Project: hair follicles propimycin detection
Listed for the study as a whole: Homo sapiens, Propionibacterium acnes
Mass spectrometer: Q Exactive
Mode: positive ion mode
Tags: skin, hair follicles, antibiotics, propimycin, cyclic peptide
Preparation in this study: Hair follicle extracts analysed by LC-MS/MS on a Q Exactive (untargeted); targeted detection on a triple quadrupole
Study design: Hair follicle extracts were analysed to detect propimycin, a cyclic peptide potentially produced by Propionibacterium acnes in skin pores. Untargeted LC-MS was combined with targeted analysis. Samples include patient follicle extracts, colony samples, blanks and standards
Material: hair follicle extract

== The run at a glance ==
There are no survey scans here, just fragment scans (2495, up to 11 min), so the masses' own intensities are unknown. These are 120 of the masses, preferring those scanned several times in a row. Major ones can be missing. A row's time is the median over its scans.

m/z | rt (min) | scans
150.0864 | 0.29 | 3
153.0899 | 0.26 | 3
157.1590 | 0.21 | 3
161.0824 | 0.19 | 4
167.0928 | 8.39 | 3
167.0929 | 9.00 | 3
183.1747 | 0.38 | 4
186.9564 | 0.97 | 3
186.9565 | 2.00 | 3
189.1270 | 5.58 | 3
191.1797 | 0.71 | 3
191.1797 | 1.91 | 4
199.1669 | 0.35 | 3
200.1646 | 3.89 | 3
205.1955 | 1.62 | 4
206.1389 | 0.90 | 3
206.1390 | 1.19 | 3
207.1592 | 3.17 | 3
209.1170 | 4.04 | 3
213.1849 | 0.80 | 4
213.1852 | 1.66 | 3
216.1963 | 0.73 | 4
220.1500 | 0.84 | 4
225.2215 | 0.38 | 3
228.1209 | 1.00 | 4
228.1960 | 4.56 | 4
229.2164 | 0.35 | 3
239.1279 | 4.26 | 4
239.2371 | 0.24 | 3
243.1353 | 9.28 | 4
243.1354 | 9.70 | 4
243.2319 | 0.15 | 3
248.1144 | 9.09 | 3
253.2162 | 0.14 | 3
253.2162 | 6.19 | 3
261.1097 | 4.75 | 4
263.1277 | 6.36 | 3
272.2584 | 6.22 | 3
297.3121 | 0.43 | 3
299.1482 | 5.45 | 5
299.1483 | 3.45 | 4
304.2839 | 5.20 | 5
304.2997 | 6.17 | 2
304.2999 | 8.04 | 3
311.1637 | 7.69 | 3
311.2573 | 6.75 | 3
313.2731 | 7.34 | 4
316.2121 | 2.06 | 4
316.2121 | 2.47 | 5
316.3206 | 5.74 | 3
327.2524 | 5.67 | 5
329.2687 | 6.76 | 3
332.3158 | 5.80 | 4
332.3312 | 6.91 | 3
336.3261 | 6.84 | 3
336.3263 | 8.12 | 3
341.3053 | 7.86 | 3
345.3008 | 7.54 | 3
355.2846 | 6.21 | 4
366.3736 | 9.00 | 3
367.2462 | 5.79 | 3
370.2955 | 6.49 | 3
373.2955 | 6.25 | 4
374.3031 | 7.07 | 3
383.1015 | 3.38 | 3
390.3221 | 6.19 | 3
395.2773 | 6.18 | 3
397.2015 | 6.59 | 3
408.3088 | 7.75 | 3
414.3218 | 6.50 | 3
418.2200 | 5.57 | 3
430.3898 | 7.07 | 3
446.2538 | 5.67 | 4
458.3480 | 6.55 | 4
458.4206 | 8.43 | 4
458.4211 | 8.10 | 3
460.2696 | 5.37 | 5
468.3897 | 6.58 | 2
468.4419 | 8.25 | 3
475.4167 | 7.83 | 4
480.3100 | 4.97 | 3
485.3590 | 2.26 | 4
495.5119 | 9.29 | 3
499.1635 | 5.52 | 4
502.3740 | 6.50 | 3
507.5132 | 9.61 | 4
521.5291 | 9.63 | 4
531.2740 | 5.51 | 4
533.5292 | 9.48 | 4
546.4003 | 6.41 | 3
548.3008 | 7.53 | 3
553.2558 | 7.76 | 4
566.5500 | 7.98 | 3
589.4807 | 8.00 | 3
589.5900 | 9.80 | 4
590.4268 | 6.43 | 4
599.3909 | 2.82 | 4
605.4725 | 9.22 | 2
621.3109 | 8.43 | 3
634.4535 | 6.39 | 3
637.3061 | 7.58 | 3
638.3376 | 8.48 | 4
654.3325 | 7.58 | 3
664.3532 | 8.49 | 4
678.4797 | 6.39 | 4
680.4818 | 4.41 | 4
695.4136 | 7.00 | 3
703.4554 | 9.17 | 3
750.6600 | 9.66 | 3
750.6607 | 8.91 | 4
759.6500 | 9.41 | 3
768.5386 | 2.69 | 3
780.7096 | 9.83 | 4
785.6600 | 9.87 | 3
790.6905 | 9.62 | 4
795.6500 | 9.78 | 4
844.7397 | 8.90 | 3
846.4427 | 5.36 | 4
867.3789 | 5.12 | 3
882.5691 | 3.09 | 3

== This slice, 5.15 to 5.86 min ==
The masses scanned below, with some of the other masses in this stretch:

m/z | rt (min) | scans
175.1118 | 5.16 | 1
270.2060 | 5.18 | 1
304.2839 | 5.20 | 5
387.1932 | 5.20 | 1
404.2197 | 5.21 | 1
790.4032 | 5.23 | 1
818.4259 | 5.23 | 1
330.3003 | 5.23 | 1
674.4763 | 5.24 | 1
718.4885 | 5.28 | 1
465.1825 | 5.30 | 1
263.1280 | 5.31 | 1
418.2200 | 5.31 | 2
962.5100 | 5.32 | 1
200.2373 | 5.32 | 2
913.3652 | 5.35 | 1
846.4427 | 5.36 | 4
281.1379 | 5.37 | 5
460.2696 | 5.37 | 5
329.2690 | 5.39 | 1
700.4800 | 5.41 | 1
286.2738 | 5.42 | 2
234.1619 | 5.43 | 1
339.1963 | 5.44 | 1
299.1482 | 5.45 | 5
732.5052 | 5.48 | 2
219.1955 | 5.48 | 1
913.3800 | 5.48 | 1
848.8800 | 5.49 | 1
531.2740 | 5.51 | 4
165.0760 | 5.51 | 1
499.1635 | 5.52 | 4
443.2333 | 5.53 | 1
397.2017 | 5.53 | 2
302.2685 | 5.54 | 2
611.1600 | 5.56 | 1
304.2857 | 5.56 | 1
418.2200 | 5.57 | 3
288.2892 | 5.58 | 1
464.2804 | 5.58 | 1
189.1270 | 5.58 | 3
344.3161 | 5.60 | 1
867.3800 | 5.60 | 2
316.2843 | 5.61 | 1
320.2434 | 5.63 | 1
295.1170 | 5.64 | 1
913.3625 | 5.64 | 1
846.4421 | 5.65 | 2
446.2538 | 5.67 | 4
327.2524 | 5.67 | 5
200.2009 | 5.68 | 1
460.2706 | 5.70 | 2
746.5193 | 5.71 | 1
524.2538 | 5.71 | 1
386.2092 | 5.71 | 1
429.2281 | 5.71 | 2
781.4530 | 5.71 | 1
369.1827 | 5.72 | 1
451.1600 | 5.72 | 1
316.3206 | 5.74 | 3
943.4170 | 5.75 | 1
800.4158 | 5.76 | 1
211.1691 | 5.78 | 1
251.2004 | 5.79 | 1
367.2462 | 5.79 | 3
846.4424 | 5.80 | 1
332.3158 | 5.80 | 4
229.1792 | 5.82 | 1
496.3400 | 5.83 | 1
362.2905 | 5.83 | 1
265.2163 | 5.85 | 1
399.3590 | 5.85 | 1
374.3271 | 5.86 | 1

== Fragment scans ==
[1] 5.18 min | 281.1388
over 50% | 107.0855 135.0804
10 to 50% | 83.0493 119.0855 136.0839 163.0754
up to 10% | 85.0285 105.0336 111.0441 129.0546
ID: Ion formula C15H21O5+; adduct and structure open. Estimated probability 0.99.
Chance of each structure for C15H22O6 [M+H-H2O]+: Cc1ccc(C2OC(CO)C(O)C(C(O)CO)O2)cc1C 9%; Cc1ccc(C2OCC(O)C(C(O)C(O)CO)O2)c(C)c1 5%; none of these 86%
Peak assignments: 163.0754 C10H11O2+; 135.0804 C9H11O+; 129.0546 C6H9O3+; 119.0855 C9H11+; 111.0441 C6H7O2+; 107.0855 C8H11+; 105.0336 C7H5O+; 85.0285 C4H5O2+; 83.0493 C5H7O+

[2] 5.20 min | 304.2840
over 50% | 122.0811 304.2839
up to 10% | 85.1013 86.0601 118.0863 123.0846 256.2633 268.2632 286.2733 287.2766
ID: Ion formula C17H38NO3+; adduct and structure open. Estimated probability 0.96.
Peak assignments: 304.2839 C17H38NO3+ precursor; 286.2733 C17H36NO2+ (loss of H2O); 268.2632 C17H34NO+ (loss of 2 H2O); 256.2633 C16H34NO+ (loss of CH4O2); 122.0811 C4H12NO3+; 118.0863 C5H12NO2+; 86.0601 C4H8NO+; 85.1013 C6H13+

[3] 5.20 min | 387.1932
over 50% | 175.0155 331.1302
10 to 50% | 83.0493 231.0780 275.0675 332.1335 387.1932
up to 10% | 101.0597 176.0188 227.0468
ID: Ion formula probably C19H32O6P+. Estimated probability 0.66.
Chance of each structure for C19H31O6P [M+H]+: CC(C)(C)c1ccc(OP2(=O)OCC(CO)(CO)CO2)c(C(C)(C)C)c1 (in silico) 18%; none of these 82%
Peak assignments: 387.1932 C19H32O6P+ precursor; 331.1302 C15H24O6P+ (loss of C4H8); 275.0675 C11H16O6P+; 231.0780 C10H16O4P+; 227.0468 C10H12O4P+; 175.0155 C6H8O4P+; 101.0597 C5H9O2+; 83.0493 C5H7O+

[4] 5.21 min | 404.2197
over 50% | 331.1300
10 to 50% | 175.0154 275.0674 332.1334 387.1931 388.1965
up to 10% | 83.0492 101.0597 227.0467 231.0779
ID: Reads as metal adduct ion. Estimated probability 0.57.

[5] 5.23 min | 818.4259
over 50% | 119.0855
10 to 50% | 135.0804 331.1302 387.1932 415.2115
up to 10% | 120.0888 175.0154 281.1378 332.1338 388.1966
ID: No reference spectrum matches. No formula scored well. Small ions: 119.0855 C9H11+.

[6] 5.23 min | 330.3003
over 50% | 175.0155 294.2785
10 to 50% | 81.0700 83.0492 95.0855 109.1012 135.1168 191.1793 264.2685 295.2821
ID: C19H40NO3+; most likely C19H39NO3 as [M+H]+. No structure assigned. Estimated probability 0.89.
Chance of each structure for C19H39NO3 [M+H]+: Penaresidin A, CCC(C)C(O)CCCCCCCCCCC1NC(CO)C1O 5%; CCC(C)CC(O)CCCCCCCCCC1NC(CO)C1O 3%; none of these 92%
Peak assignments: 294.2785 C19H36NO+ (loss of 2 H2O); 264.2685 C18H34N+; 109.1012 C8H13+; 95.0855 C7H11+; 83.0492 C5H7O+; 81.0700 C6H9+

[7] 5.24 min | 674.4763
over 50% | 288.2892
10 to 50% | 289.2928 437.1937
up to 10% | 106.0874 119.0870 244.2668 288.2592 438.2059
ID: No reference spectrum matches. Candidate ion formulas, none certain: C36H69NO8P+ 0.36.

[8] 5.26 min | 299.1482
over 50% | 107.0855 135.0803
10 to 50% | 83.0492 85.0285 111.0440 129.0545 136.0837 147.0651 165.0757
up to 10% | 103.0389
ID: C15H23O6+; most likely C15H22O6 as [M+H]+. No structure assigned. Estimated probability 0.98.
Chance of each structure for C15H22O6 [M+H]+: Cc1ccc(C2OCC(O)C(C(O)C(O)CO)O2)cc1C 9%; Cc1ccc(C2OC(CO)C(O)C(C(O)CO)O2)cc1C 8%; Cc1ccc(C2OCC(O)C(C(O)C(O)CO)O2)c(C)c1 6%; none of these 77%
Peak assignments: 165.0757 C6H13O5+; 147.0651 C6H11O4+; 135.0803 C9H11O+; 129.0545 C6H9O3+; 111.0440 C6H7O2+; 107.0855 C8H11+; 103.0389 C4H7O3+; 85.0285 C4H5O2+; 83.0492 C5H7O+

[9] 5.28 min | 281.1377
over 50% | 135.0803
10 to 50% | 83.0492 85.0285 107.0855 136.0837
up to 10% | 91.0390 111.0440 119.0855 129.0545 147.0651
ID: Ion formula C15H21O5+; adduct and structure open. Estimated probability 0.99.
Chance of each structure for C15H22O6 [M+H-H2O]+: Cc1ccc(C2OC(CO)C(O)C(C(O)CO)O2)cc1C 9%; Cc1ccc(C2OCC(O)C(C(O)C(O)CO)O2)c(C)c1 5%; none of these 86%
Peak assignments: 147.0651 C6H11O4+; 135.0803 C9H11O+; 129.0545 C6H9O3+; 119.0855 C9H11+; 111.0440 C6H7O2+; 107.0855 C8H11+; 91.0390 C3H7O3+; 85.0285 C4H5O2+; 83.0492 C5H7O+

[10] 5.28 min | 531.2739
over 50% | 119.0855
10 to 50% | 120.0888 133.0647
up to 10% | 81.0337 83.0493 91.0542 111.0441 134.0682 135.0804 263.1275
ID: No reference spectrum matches. Candidate ion formulas, none certain: C25H43N2O8S+ 0.24. Small ions: 119.0855 C9H11+.

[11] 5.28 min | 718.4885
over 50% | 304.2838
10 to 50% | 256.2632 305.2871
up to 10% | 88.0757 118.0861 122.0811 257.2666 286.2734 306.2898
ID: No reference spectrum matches. Candidate ion formulas, none certain: C41H68NO9+ 0.53. Top candidate: [M+H]+ of C41H67NO9. Assuming C41H68NO9+: fragments: 304.2838 C17H38NO3+, 256.2632 C16H34NO+, 122.0811 C4H12NO3+.

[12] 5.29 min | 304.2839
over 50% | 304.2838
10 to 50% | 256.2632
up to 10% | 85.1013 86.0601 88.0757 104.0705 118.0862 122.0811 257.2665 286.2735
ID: Ion formula C17H38NO3+; adduct and structure open. Estimated probability 1.00.
Peak assignments: 304.2838 C17H38NO3+ precursor; 286.2735 C17H36NO2+ (loss of H2O); 256.2632 C16H34NO+ (loss of CH4O2); 122.0811 C4H12NO3+; 118.0862 C5H12NO2+; 88.0757 C4H10NO+

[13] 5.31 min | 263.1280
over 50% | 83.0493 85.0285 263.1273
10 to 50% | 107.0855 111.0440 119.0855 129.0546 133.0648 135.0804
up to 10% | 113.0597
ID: Ion formula C15H19O4+; adduct and structure open. Estimated probability 0.99.
Peak assignments: 263.1273 C15H19O4+ precursor; 135.0804 C9H11O+; 133.0648 C9H9O+; 129.0546 C6H9O3+; 119.0855 C9H11+; 113.0597 C6H9O2+; 111.0440 C6H7O2+; 107.0855 C8H11+; 85.0285 C4H5O2+; 83.0493 C5H7O+

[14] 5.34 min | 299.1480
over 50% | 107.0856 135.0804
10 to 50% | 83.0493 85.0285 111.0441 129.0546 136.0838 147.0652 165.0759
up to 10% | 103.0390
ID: C15H23O6+; most likely C15H22O6 as [M+H]+. No structure assigned. Estimated probability 0.97.
Chance of each structure for C15H22O6 [M+H]+: Cc1ccc(C2OCC(O)C(C(O)C(O)CO)O2)cc1C 9%; Cc1ccc(C2OC(CO)C(O)C(C(O)CO)O2)cc1C 8%; Cc1ccc(C2OCC(O)C(C(O)C(O)CO)O2)c(C)c1 6%; none of these 77%
Peak assignments: 165.0759 C6H13O5+; 147.0652 C6H11O4+; 135.0804 C9H11O+; 129.0546 C6H9O3+; 111.0441 C6H7O2+; 107.0856 C8H11+; 103.0390 C4H7O3+; 85.0285 C4H5O2+; 83.0493 C5H7O+

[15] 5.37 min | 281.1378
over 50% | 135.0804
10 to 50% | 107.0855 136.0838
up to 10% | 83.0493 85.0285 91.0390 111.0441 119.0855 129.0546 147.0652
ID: Ion formula C15H21O5+; adduct and structure open. Estimated probability 0.99.
Chance of each structure for C15H22O6 [M+H-H2O]+: Cc1ccc(C2OC(CO)C(O)C(C(O)CO)O2)cc1C 9%; Cc1ccc(C2OCC(O)C(C(O)C(O)CO)O2)c(C)c1 5%; none of these 86%
Peak assignments: 147.0652 C6H11O4+; 135.0804 C9H11O+; 129.0546 C6H9O3+; 119.0855 C9H11+; 111.0441 C6H7O2+; 107.0855 C8H11+; 91.0390 C3H7O3+; 85.0285 C4H5O2+; 83.0493 C5H7O+

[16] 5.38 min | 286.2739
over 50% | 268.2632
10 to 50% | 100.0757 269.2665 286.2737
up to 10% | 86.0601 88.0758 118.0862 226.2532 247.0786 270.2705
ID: Ion formula C17H36NO2+; adduct and structure open. Estimated probability 1.00.
Peak assignments: 286.2737 C17H36NO2+ precursor; 268.2632 C17H34NO+ (loss of H2O); 100.0757 C5H10NO+; 86.0601 C4H8NO+

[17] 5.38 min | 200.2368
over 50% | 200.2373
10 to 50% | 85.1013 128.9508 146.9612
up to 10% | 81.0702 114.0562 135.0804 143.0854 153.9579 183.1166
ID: Ion formula probably C13H30N+.

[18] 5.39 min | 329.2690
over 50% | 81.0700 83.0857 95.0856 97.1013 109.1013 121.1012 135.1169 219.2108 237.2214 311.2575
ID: Lipid MG 16:1 (C19H36O4, [M+H]+); chains and positions are not fixed. Estimated probability 0.93.
Peak assignments: 311.2575 C19H35O3+ (loss of H2O); 237.2214 C16H29O+ (loss of C3H8O3); 219.2108 C16H27+; 109.1013 C8H13+; 97.1013 C7H13+; 95.0856 C7H11+; 83.0857 C6H11+; 81.0700 C6H9+

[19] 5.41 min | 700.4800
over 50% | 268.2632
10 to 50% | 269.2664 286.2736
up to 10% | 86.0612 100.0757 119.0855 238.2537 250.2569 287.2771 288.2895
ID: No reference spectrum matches. Candidate ion formulas, none certain: C41H66NO8+ 0.57; C38H70NO8S+ 0.31. Top candidate: [M+H]+ of C41H65NO8. Assuming C41H66NO8+: assigned product ions: 286.2736 C17H36NO2+, 268.2632 C17H34NO+, 238.2537 C16H32N+, 119.0855 C9H11+.

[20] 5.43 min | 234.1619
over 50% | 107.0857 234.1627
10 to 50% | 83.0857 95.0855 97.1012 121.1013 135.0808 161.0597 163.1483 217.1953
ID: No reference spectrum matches. No formula scored well. Small ions: 163.1483 C12H19+, 135.0808 C9H11O+, 107.0857 C8H11+, 97.1012 C7H13+, 95.0855 C7H11+, 83.0857 C6H11+.

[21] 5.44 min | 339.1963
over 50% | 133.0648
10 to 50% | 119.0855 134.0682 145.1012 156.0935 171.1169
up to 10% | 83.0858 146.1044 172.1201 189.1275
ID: Ion formula C22H27O3+; adduct and structure open. Estimated probability 1.00.
Peak assignments: 189.1275 C13H17O+; 171.1169 C13H15+; 156.0935 C12H12+•; 145.1012 C11H13+; 133.0648 C9H9O+; 119.0855 C9H11+

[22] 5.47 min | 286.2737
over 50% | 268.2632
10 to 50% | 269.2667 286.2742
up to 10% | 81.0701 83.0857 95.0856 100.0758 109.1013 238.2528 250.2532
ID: Ion formula C17H36NO2+; adduct and structure open. Estimated probability 1.00. Class: Organooxygen compounds.
Peak assignments: 286.2742 C17H36NO2+ precursor; 268.2632 C17H34NO+ (loss of H2O); 250.2532 C17H32N+ (loss of 2 H2O); 238.2528 C16H32N+ (loss of CH4O2); 100.0758 C5H10NO+; 95.0856 C7H11+; 83.0857 C6H11+; 81.0701 C6H9+

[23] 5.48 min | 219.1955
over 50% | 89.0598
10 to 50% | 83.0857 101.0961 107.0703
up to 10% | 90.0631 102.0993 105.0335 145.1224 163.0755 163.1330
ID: Likely 1-[2-(2-butoxyethoxy)ethoxy]butane, CCCCOCCOCCOCCCC (C12H26O3, [M+H]+). Estimated probability 0.71.
Chance of each structure for C12H26O3 [M+H]+: 1-[2-(2-butoxyethoxy)ethoxy]butane, CCCCOCCOCCOCCCC 71%; none of these 29%
Peak assignments: 163.1330 C8H19O3+ (loss of C4H8); 145.1224 C8H17O2+ (loss of C4H10O); 107.0703 C4H11O3+; 101.0961 C6H13O+; 83.0857 C6H11+

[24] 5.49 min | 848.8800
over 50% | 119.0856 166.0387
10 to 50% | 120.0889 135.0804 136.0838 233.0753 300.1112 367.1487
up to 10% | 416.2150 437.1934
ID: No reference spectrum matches. No formula scored well. Small ions: 119.0856 C9H11+.

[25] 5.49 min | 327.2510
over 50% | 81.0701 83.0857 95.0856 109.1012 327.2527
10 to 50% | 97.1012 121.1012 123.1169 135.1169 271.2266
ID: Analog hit: DG 20:1 | [M+H-H2O]+ | delta -54.0470 | -C4H6. Ion formula C19H35O4+. The scaffold is a hypothesis.
Peak assignments: 327.2527 C19H35O4+ precursor; 109.1012 C8H13+; 97.1012 C7H13+; 95.0856 C7H11+; 83.0857 C6H11+; 81.0701 C6H9+

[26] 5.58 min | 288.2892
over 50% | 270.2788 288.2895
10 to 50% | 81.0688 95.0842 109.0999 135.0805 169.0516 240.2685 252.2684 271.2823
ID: C17H38NO2+; most likely C17H37NO2 as [M+H]+. No structure assigned. Estimated probability 0.91.
Peak assignments: 288.2895 C17H38NO2+ precursor; 270.2788 C17H36NO+ (loss of H2O); 252.2684 C17H34N+ (loss of 2 H2O); 240.2685 C16H34N+ (loss of CH4O2)

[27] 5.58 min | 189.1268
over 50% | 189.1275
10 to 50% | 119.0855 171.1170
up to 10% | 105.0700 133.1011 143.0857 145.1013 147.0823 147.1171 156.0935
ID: Ion formula C13H17O+; adduct and structure open. Estimated probability 1.00.
Peak assignments: 189.1275 C13H17O+ precursor; 171.1170 C13H15+ (loss of H2O); 156.0935 C12H12+•; 147.1171 C11H15+ (loss of C2H2O); 145.1013 C11H13+ (loss of C2H4O); 143.0857 C11H11+ (loss of C2H6O); 133.1011 C10H13+ (loss of C3H4O); 119.0855 C9H11+ (loss of C4H6O); 105.0700 C8H9+ (loss of C5H8O)

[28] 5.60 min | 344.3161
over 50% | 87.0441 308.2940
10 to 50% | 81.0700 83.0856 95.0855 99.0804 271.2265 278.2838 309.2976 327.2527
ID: C20H42NO3+; most likely C20H41NO3 as [M+H]+. No structure assigned. Estimated probability 0.97.
Peak assignments: 308.2940 C20H38NO+ (loss of 2 H2O); 278.2838 C19H36N+; 271.2265 C16H31O3+ (loss of C4H11N); 99.0804 C6H11O+; 95.0855 C7H11+; 87.0441 C4H7O2+; 83.0856 C6H11+; 81.0700 C6H9+

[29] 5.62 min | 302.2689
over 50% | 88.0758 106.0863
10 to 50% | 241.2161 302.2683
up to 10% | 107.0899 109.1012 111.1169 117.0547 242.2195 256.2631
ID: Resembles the [M+H]+ spectrum of Lauryl diethanolamide (CCCCCCCCCCCC(=O)N(CCO)CCO, m/z 288.2533); the precursor differs by +CH2. Likely C17H35NO3, observed as [M+H]+. Probably one more CH2 (methylated form or homolog); the site is not known. Treat the relationship as a lead only.
Peak assignments: 302.2683 C17H36NO3+ precursor; 241.2161 C15H29O2+ (loss of C2H7NO); 109.1012 C8H13+; 106.0863 C4H12NO2+; 88.0758 C4H10NO+

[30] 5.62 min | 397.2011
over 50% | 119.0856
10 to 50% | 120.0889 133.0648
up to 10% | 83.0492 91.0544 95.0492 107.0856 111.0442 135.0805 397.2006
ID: Ion formula C24H29O5+; adduct and structure open. Estimated probability 0.96.
Chance of each structure for C24H30O6 [M+H-H2O]+: Dimethyldibenzylidene sorbitol, Cc1ccc(C2OC3COC(c4ccc(C)c(C)c4)OC3C(C(O)CO)O2)cc1C 21%; Cc1ccc(C)c(C2OC3COC(c4cc(C)ccc4C)OC3C(C(O)CO)O2)c1 7%; none of these 72%
Peak assignments: 397.2006 C24H29O5+ precursor; 133.0648 C9H9O+; 119.0856 C9H11+

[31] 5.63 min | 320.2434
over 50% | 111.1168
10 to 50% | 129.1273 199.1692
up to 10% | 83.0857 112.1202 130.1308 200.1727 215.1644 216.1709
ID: C16H34NO5+; most likely C16H30O5 as [M+NH4]+. No structure assigned. Estimated probability 0.92.
Peak assignments: 215.1644 C12H23O3+; 199.1692 C12H23O2+; 129.1273 C8H17O+; 111.1168 C8H15+

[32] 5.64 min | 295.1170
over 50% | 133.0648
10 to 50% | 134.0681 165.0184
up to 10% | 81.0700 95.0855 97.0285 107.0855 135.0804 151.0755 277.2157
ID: Ion formula C15H19O6+; adduct and structure open. Estimated probability 1.00.
Peak assignments: 165.0184 C8H5O4+; 151.0755 C9H11O2+; 135.0804 C9H11O+; 133.0648 C9H9O+; 107.0855 C8H11+; 97.0285 C5H5O2+; 95.0855 C7H11+; 81.0700 C6H9+

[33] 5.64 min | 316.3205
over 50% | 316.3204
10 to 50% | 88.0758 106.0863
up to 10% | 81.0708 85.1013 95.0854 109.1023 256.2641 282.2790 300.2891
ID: Ion formula C19H42NO2+; adduct and structure open. Estimated probability 1.00.
Peak assignments: 316.3204 C19H42NO2+ precursor; 300.2891 C18H38NO2+ (loss of CH4); 282.2790 C18H36NO+; 256.2641 C16H34NO+ (loss of C3H8O); 95.0854 C7H11+; 85.1013 C6H13+; 81.0708 C6H9+

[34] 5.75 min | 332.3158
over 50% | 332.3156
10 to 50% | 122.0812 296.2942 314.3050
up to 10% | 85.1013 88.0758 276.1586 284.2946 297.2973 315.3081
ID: Ion formula probably C19H42NO3+. Estimated probability 0.79.
Peak assignments: 332.3156 C19H42NO3+ precursor; 314.3050 C19H40NO2+ (loss of H2O); 296.2942 C19H38NO+ (loss of 2 H2O); 284.2946 C18H38NO+ (loss of CH4O2); 122.0812 C4H12NO3+; 88.0758 C4H10NO+; 85.1013 C6H13+

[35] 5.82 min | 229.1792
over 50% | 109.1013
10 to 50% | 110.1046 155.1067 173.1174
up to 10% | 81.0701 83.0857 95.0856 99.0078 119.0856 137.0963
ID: C13H25O3+; most likely C13H24O3 as [M+H]+. No structure assigned. Estimated probability 0.92.
Chance of each structure for C13H24O3 [M+H]+: butyl 9-oxononanoate, CCCCOC(=O)CCCCCCCC=O 15%; butyl 8-oxononanoate, CCCCOC(=O)CCCCCCC(C)=O 5%; none of these 80%
Peak assignments: 173.1174 C9H17O3+ (loss of C4H8); 155.1067 C9H15O2+ (loss of C4H10O); 119.0856 C9H11+; 109.1013 C8H13+; 95.0856 C7H11+; 83.0857 C6H11+; 81.0701 C6H9+

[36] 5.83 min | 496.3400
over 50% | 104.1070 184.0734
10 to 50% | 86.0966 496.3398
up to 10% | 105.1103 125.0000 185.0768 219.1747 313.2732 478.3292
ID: [M+H]+ of LPC 16:0, C24H50NO7P (rule-based lipid annotation).
Peak assignments: 496.3398 C24H51NO7P+ precursor; 478.3292 C24H49NO6P+ (loss of H2O); 184.0734 C5H15NO4P+; 125.0000 C2H6O4P+; 104.1070 C5H14NO+; 86.0966 C5H12N+

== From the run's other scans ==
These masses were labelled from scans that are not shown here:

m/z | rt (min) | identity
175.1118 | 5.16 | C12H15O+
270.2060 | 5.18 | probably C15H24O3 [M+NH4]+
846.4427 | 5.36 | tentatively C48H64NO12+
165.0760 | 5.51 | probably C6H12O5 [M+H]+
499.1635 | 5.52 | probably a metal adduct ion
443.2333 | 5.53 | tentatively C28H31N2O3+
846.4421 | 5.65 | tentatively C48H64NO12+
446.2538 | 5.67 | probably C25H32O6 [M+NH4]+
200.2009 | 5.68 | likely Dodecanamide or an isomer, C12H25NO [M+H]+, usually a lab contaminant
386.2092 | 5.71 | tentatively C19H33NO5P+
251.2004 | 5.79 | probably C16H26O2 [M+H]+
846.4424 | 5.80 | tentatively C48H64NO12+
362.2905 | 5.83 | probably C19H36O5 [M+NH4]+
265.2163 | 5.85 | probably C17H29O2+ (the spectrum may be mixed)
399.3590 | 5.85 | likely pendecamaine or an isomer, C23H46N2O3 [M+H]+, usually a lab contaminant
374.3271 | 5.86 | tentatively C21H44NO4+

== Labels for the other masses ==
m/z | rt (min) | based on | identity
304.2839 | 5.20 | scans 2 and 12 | C17H38NO3+
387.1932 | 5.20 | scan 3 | tentatively C19H32O6P+
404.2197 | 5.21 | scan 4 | probably a metal adduct ion
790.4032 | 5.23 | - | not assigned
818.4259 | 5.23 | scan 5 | not assigned
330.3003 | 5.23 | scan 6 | probably C19H39NO3 [M+H]+
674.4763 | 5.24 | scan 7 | not assigned
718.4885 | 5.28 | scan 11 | not assigned
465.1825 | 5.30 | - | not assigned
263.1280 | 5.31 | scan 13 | C15H19O4+
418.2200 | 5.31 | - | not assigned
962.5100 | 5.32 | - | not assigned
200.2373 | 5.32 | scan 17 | tentatively C13H30N+
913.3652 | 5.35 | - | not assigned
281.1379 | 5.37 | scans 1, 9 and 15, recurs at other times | C15H21O5+ (perhaps background, or a peak's tail)
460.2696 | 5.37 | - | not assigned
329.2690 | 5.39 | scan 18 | MG 16:1, C19H36O4 [M+H]+
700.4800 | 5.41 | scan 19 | not assigned
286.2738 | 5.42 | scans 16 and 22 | C17H36NO2+
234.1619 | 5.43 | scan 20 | not assigned
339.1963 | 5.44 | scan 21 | C22H27O3+
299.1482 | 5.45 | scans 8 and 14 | probably C15H22O6 [M+H]+
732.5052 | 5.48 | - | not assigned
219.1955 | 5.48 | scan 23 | likely 1-[2-(2-butoxyethoxy)ethoxy]butane, C12H26O3 [M+H]+, usually a lab contaminant
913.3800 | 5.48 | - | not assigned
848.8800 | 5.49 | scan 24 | not assigned
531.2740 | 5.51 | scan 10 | not assigned
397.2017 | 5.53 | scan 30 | C24H29O5+
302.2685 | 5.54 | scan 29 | probably C17H35NO3 [M+H]+
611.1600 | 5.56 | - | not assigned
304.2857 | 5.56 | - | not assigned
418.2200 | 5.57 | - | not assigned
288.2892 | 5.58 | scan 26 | probably C17H37NO2 [M+H]+
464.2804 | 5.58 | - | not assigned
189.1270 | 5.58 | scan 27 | C13H17O+
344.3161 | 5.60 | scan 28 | probably C20H41NO3 [M+H]+
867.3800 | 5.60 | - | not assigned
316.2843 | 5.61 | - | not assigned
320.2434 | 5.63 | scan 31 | probably C16H30O5 [M+NH4]+
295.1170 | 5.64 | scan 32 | C15H19O6+
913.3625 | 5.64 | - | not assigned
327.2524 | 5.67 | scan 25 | C19H35O4+
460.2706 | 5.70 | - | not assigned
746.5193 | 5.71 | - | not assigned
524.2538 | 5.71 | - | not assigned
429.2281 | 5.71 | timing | probably [M+H]+ of the molecule that gives 446.2538 (C25H32O6)
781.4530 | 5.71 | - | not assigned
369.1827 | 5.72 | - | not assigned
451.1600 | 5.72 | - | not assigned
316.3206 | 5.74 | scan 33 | C19H42NO2+
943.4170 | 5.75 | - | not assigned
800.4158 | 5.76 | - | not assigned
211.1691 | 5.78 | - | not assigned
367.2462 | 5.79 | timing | probably [M+Na]+ of the molecule that gives 362.2905 (C19H36O5)
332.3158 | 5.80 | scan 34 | tentatively C19H42NO3+
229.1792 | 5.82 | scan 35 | probably C13H24O3 [M+H]+
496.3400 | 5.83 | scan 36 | LPC 16:0, C24H50NO7P [M+H]+

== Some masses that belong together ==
- At 5.67 min, 2 masses probably come from one molecule, C25H32O6: 446.2538 [M+NH4]+ and 429.2281 [M+H]+.
- At 5.83 min, 2 masses probably come from one molecule, C19H36O5: 362.2905 [M+NH4]+ and 367.2462 [M+Na]+.